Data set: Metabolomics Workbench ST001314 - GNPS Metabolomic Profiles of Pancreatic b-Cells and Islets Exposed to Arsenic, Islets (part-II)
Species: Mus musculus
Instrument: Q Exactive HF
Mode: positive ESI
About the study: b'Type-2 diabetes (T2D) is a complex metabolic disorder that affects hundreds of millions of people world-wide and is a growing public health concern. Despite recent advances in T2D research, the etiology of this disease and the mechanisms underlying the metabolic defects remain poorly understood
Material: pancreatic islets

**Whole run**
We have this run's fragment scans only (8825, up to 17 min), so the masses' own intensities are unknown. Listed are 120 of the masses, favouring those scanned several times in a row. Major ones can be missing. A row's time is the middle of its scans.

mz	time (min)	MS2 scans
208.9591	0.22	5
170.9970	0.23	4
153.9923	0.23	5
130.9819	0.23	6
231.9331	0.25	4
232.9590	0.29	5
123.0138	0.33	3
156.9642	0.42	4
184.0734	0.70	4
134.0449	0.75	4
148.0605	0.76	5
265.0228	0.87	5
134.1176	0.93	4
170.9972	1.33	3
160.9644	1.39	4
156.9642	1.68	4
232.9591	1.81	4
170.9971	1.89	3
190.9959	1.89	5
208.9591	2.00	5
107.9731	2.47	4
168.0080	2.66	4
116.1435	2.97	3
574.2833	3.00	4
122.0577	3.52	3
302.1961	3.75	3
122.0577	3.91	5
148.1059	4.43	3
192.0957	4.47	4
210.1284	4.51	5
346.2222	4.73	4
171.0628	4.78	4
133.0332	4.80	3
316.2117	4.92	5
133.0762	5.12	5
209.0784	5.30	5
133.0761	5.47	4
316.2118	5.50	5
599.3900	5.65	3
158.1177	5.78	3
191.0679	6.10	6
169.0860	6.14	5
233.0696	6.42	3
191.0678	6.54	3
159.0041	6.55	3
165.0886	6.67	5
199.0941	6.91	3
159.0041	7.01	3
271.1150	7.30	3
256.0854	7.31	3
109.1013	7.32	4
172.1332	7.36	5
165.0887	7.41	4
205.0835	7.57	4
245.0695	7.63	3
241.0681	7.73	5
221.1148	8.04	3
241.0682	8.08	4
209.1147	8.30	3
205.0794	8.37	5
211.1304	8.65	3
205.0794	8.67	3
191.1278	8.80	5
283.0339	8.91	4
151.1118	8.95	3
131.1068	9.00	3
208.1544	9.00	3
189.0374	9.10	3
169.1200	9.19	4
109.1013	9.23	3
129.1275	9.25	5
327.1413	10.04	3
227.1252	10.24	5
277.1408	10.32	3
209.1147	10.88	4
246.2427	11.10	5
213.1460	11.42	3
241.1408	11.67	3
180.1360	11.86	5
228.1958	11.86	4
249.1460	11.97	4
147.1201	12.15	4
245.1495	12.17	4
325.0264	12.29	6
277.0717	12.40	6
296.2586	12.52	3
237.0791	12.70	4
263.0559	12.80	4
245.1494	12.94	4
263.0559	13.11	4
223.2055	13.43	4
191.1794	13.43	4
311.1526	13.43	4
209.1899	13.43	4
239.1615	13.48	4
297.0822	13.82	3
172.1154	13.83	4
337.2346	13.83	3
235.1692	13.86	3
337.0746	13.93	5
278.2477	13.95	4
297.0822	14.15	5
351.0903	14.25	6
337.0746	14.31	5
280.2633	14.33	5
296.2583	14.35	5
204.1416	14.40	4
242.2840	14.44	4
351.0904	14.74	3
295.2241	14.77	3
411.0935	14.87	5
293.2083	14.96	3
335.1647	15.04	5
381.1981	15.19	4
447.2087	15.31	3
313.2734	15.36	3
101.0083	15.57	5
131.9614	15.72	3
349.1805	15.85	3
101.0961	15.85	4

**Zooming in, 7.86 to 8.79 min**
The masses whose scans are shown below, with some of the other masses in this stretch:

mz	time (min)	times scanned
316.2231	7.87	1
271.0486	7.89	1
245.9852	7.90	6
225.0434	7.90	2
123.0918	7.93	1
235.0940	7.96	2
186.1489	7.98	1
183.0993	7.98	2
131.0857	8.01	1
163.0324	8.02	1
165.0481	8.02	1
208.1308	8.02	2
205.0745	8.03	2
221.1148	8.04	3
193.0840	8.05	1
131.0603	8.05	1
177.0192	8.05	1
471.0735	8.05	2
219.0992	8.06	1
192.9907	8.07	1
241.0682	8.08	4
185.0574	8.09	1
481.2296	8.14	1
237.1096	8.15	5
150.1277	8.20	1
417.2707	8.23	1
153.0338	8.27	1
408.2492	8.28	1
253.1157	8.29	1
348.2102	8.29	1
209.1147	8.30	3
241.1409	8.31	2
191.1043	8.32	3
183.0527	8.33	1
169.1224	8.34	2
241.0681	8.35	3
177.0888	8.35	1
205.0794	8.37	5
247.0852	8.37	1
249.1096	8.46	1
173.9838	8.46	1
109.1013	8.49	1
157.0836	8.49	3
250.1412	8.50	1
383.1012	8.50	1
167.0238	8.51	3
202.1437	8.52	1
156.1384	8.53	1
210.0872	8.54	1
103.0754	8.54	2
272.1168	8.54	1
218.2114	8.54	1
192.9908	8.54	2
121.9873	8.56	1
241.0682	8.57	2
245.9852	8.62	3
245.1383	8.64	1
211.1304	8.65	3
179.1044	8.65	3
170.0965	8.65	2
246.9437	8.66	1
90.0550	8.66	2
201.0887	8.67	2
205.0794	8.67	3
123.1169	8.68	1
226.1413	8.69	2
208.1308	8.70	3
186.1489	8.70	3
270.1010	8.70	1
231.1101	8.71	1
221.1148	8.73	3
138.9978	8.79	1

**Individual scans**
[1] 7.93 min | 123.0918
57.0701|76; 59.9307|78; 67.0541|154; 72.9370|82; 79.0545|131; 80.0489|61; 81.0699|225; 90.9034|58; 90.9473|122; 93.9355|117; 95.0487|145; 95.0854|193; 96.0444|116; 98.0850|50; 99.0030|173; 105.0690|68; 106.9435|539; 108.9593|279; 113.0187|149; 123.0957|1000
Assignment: Best ion formula, uncertain: C7H11N2+. This ion alone may not settle the call.

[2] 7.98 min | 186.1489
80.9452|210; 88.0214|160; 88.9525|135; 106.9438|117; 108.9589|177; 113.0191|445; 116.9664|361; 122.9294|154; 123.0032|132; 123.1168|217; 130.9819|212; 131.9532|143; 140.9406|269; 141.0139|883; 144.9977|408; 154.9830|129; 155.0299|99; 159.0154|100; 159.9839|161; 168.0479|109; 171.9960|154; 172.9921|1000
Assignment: Best ion formula, uncertain: C10H20NO2+. Some main peaks are unassigned, so the spectrum may be mixed.

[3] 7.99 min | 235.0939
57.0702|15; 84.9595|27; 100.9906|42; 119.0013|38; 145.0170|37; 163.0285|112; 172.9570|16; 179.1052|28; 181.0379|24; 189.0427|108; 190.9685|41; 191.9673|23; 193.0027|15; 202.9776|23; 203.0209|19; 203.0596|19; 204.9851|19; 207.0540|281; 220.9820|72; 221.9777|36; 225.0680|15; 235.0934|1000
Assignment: Best ion formula, uncertain: C11H16NaO4+. This spectrum alone may not be enough to confirm it.

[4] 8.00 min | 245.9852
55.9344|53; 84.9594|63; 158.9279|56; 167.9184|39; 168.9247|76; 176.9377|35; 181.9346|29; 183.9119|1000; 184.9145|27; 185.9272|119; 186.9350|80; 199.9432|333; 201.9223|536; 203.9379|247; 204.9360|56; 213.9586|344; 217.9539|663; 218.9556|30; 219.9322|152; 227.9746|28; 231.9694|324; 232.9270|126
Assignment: Likely inorganic or metal-containing ion.

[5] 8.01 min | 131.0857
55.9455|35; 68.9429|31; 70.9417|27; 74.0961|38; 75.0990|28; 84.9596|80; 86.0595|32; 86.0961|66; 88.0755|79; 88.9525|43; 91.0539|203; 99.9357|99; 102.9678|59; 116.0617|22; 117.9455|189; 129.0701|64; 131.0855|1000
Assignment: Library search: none. No confident formula.

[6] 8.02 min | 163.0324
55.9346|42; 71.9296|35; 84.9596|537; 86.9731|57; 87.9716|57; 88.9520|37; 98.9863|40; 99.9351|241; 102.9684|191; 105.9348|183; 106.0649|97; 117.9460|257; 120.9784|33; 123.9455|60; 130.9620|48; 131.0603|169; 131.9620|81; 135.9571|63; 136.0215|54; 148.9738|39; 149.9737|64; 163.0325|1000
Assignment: Likely inorganic or metal-containing ion.

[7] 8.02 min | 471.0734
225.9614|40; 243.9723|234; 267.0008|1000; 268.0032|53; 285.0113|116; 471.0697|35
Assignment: Likely siloxane background ion.

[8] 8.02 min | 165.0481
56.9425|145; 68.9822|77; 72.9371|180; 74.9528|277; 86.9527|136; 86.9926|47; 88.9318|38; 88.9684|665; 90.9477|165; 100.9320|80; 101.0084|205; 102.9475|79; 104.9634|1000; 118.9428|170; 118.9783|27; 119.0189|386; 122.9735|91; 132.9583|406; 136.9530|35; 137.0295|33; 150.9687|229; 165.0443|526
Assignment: Likely inorganic or metal-containing ion.

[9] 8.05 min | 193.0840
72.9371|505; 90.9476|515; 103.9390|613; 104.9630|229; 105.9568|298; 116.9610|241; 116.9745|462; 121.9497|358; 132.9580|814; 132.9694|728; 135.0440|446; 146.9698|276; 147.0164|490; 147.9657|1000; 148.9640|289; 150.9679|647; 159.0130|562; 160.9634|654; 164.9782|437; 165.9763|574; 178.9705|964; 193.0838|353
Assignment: Likely inorganic or metal-containing ion.

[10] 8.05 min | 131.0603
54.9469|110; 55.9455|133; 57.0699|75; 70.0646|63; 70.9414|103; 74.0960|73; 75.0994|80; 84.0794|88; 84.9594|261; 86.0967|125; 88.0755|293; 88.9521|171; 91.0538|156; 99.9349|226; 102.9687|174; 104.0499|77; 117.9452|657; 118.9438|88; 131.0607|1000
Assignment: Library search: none. No confident formula. Mass differences fit HCN to 104.0499.

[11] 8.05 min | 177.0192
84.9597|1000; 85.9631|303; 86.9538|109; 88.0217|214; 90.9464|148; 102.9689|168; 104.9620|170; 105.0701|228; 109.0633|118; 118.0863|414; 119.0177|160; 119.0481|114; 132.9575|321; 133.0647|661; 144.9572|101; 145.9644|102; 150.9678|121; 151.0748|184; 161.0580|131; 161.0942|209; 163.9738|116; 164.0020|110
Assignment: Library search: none. No confident formula.

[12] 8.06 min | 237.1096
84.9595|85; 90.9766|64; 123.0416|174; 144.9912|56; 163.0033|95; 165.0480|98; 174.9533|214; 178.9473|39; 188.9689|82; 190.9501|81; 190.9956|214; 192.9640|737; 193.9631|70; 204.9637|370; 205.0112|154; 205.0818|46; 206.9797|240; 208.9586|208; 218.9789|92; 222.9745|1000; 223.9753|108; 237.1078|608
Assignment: Likely inorganic or metal-containing ion.

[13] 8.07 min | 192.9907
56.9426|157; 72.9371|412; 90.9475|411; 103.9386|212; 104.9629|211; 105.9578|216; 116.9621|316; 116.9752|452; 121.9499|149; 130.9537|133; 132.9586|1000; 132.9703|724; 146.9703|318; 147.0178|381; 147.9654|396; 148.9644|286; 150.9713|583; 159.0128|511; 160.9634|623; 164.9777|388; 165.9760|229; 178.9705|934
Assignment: Likely inorganic or metal-containing ion.

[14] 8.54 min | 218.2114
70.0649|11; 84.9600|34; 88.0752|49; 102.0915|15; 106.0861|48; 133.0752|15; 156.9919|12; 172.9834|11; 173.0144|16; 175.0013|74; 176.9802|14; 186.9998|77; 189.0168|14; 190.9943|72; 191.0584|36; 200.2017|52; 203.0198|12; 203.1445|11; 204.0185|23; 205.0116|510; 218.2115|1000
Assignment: Ion formula C12H28NO2+; adduct and structure open.

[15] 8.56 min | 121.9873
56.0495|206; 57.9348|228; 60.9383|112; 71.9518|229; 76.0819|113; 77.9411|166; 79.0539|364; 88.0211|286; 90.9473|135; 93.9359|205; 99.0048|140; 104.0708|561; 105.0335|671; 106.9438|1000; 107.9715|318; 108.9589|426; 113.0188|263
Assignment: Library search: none. No confident formula.

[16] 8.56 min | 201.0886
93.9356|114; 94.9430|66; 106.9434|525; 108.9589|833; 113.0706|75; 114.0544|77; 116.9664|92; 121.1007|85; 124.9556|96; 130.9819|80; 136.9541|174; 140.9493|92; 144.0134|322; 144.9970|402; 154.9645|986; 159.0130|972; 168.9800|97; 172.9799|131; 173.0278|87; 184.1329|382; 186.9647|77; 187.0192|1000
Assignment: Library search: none. No confident formula.

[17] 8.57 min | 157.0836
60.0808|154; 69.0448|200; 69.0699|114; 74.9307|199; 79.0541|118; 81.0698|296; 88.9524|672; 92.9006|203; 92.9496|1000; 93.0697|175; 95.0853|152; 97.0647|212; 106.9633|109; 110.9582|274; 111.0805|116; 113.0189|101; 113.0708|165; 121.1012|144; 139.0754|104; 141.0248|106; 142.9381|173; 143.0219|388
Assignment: Best ion formula, uncertain: C6H14NaO3+. This spectrum alone may not be enough to confirm it.

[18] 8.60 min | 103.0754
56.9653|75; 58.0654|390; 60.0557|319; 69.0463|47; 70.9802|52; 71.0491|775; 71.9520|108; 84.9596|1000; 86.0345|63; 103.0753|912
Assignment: Likely formula C5H10O2 ([M+H]+, ion C5H11O2+).

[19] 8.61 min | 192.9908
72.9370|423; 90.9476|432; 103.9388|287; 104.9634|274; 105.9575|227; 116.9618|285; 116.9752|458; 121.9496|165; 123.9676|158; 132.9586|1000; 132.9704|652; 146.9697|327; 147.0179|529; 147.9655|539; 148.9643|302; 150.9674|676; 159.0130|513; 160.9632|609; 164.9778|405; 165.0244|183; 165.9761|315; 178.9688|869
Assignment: Likely inorganic or metal-containing ion.

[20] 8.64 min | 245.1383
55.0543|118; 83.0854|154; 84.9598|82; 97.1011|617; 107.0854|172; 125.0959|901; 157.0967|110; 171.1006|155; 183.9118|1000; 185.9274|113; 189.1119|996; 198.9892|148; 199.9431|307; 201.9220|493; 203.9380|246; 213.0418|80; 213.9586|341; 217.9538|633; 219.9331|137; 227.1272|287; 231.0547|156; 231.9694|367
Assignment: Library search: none. No confident formula. Mass differences fit H2O to 227.1272, C6H10O5 to 83.0854.

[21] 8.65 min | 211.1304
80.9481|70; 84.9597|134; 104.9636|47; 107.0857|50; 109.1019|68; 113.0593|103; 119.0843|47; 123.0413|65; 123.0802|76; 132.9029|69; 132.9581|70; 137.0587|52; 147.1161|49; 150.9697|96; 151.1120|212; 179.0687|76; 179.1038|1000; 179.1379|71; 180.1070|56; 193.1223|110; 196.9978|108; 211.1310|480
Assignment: Best ion formula, uncertain: C10H20NaO3+.

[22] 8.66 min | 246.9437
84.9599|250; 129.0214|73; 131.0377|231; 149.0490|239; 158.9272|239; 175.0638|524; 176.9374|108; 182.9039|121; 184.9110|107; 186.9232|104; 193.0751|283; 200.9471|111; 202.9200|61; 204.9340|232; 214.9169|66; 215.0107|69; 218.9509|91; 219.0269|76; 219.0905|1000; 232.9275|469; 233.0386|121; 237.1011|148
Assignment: Likely inorganic or metal-containing ion. A better scan would help confirm this.

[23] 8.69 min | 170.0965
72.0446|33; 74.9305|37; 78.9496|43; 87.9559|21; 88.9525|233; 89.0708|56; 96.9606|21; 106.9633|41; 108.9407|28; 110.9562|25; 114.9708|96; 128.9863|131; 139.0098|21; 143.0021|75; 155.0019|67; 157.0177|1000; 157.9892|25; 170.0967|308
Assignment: Best ion formula, uncertain: C12H12N+. Some main peaks are unassigned, so the spectrum may be mixed.

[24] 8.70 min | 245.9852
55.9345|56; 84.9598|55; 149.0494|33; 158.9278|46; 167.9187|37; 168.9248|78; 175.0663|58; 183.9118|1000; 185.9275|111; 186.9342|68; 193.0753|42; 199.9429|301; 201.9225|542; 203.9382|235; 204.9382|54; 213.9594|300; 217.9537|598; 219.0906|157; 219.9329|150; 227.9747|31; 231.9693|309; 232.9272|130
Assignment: Likely inorganic or metal-containing ion.

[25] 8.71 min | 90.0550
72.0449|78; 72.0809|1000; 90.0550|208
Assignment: Ion formula C3H8NO2+; adduct and structure open.

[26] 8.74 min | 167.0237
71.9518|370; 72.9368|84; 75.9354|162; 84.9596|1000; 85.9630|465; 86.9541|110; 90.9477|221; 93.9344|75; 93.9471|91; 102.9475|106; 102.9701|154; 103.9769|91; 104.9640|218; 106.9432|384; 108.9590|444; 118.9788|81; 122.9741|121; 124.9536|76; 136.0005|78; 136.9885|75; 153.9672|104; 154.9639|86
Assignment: Likely inorganic or metal-containing ion.

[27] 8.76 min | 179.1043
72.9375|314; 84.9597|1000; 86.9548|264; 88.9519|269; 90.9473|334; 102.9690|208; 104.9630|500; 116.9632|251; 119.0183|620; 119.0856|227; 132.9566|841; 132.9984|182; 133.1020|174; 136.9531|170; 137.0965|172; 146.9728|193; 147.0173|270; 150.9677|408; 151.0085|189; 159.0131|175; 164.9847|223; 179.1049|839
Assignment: Best ion formula, uncertain: C9H16NaO2+. This ion alone may not settle the call. Some main peaks are unassigned, so the spectrum may be mixed.

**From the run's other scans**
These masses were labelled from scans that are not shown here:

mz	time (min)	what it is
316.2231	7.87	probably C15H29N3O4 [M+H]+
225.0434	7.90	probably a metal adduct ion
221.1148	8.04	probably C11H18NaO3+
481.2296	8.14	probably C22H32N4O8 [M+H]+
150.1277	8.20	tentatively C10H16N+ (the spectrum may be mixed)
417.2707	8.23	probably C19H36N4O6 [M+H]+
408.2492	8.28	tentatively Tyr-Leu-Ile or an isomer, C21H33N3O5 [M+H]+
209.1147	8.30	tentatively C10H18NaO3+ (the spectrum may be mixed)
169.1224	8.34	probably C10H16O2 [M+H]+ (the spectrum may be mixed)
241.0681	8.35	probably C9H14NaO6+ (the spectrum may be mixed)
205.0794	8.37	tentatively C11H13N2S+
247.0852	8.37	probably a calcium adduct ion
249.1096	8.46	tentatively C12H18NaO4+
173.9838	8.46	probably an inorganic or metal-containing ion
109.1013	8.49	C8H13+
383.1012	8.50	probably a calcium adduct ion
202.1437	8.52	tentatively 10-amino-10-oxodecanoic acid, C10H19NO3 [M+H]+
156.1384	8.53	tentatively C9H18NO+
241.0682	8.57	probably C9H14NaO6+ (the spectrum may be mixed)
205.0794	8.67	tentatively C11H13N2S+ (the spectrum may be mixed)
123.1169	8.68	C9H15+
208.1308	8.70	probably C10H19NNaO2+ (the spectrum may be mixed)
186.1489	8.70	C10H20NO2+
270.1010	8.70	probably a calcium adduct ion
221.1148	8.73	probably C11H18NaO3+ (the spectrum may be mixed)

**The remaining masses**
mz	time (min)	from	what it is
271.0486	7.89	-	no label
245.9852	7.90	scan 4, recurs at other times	probably an inorganic or metal-containing ion (perhaps background, or a peak's tail)
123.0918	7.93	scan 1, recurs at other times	tentatively C7H11N2+ (perhaps background, or a peak's tail)
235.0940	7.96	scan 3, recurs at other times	tentatively C11H16NaO4+ (perhaps background, or a peak's tail)
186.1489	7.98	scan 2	tentatively C10H20NO2+ (the spectrum may be mixed)
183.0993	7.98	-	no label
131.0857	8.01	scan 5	no label
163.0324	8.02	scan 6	probably an inorganic or metal-containing ion
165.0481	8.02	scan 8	probably an inorganic or metal-containing ion
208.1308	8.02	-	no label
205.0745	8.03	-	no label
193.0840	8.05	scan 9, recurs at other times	probably an inorganic or metal-containing ion (perhaps background, or a peak's tail)
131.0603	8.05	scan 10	no label
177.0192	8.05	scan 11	no label
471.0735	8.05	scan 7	probably a siloxane background ion
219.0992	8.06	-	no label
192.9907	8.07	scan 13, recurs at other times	probably an inorganic or metal-containing ion (perhaps background, or a peak's tail)
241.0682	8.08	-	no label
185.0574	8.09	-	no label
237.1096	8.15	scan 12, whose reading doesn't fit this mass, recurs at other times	no label (perhaps background, or a peak's tail)
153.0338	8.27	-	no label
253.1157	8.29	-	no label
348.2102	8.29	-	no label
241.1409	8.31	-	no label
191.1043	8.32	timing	probably [M+Na]+ of the molecule that gives 169.1224 (C10H16O2)
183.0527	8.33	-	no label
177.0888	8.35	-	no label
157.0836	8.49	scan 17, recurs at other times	tentatively C6H14NaO3+ (perhaps background, or a peak's tail)
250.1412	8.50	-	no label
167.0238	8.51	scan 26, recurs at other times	probably an inorganic or metal-containing ion (perhaps background, or a peak's tail)
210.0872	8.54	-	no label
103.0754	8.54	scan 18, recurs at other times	probably C5H10O2 [M+H]+ (perhaps background, or a peak's tail)
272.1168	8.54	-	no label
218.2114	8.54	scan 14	probably C12H28NO2+
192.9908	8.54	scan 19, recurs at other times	probably an inorganic or metal-containing ion (perhaps background, or a peak's tail)
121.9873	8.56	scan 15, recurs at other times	no label (perhaps background, or a peak's tail)
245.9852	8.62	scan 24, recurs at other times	probably an inorganic or metal-containing ion (perhaps background, or a peak's tail)
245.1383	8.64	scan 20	no label
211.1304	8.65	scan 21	tentatively C10H20NaO3+
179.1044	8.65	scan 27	tentatively C9H16NaO2+ (the spectrum may be mixed)
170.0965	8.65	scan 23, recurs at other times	tentatively C12H12N+ (the spectrum may be mixed) (perhaps background, or a peak's tail)
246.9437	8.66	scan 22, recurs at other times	probably an inorganic or metal-containing ion (perhaps background, or a peak's tail)
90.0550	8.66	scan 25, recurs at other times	probably C3H8NO2+ (perhaps background, or a peak's tail)
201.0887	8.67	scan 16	no label
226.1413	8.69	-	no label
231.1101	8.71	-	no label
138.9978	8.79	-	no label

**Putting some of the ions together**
- At 8.34 min, 2 masses probably come from one molecule, C10H16O2: 169.1224 [M+H]+ and 191.1043 [M+Na]+.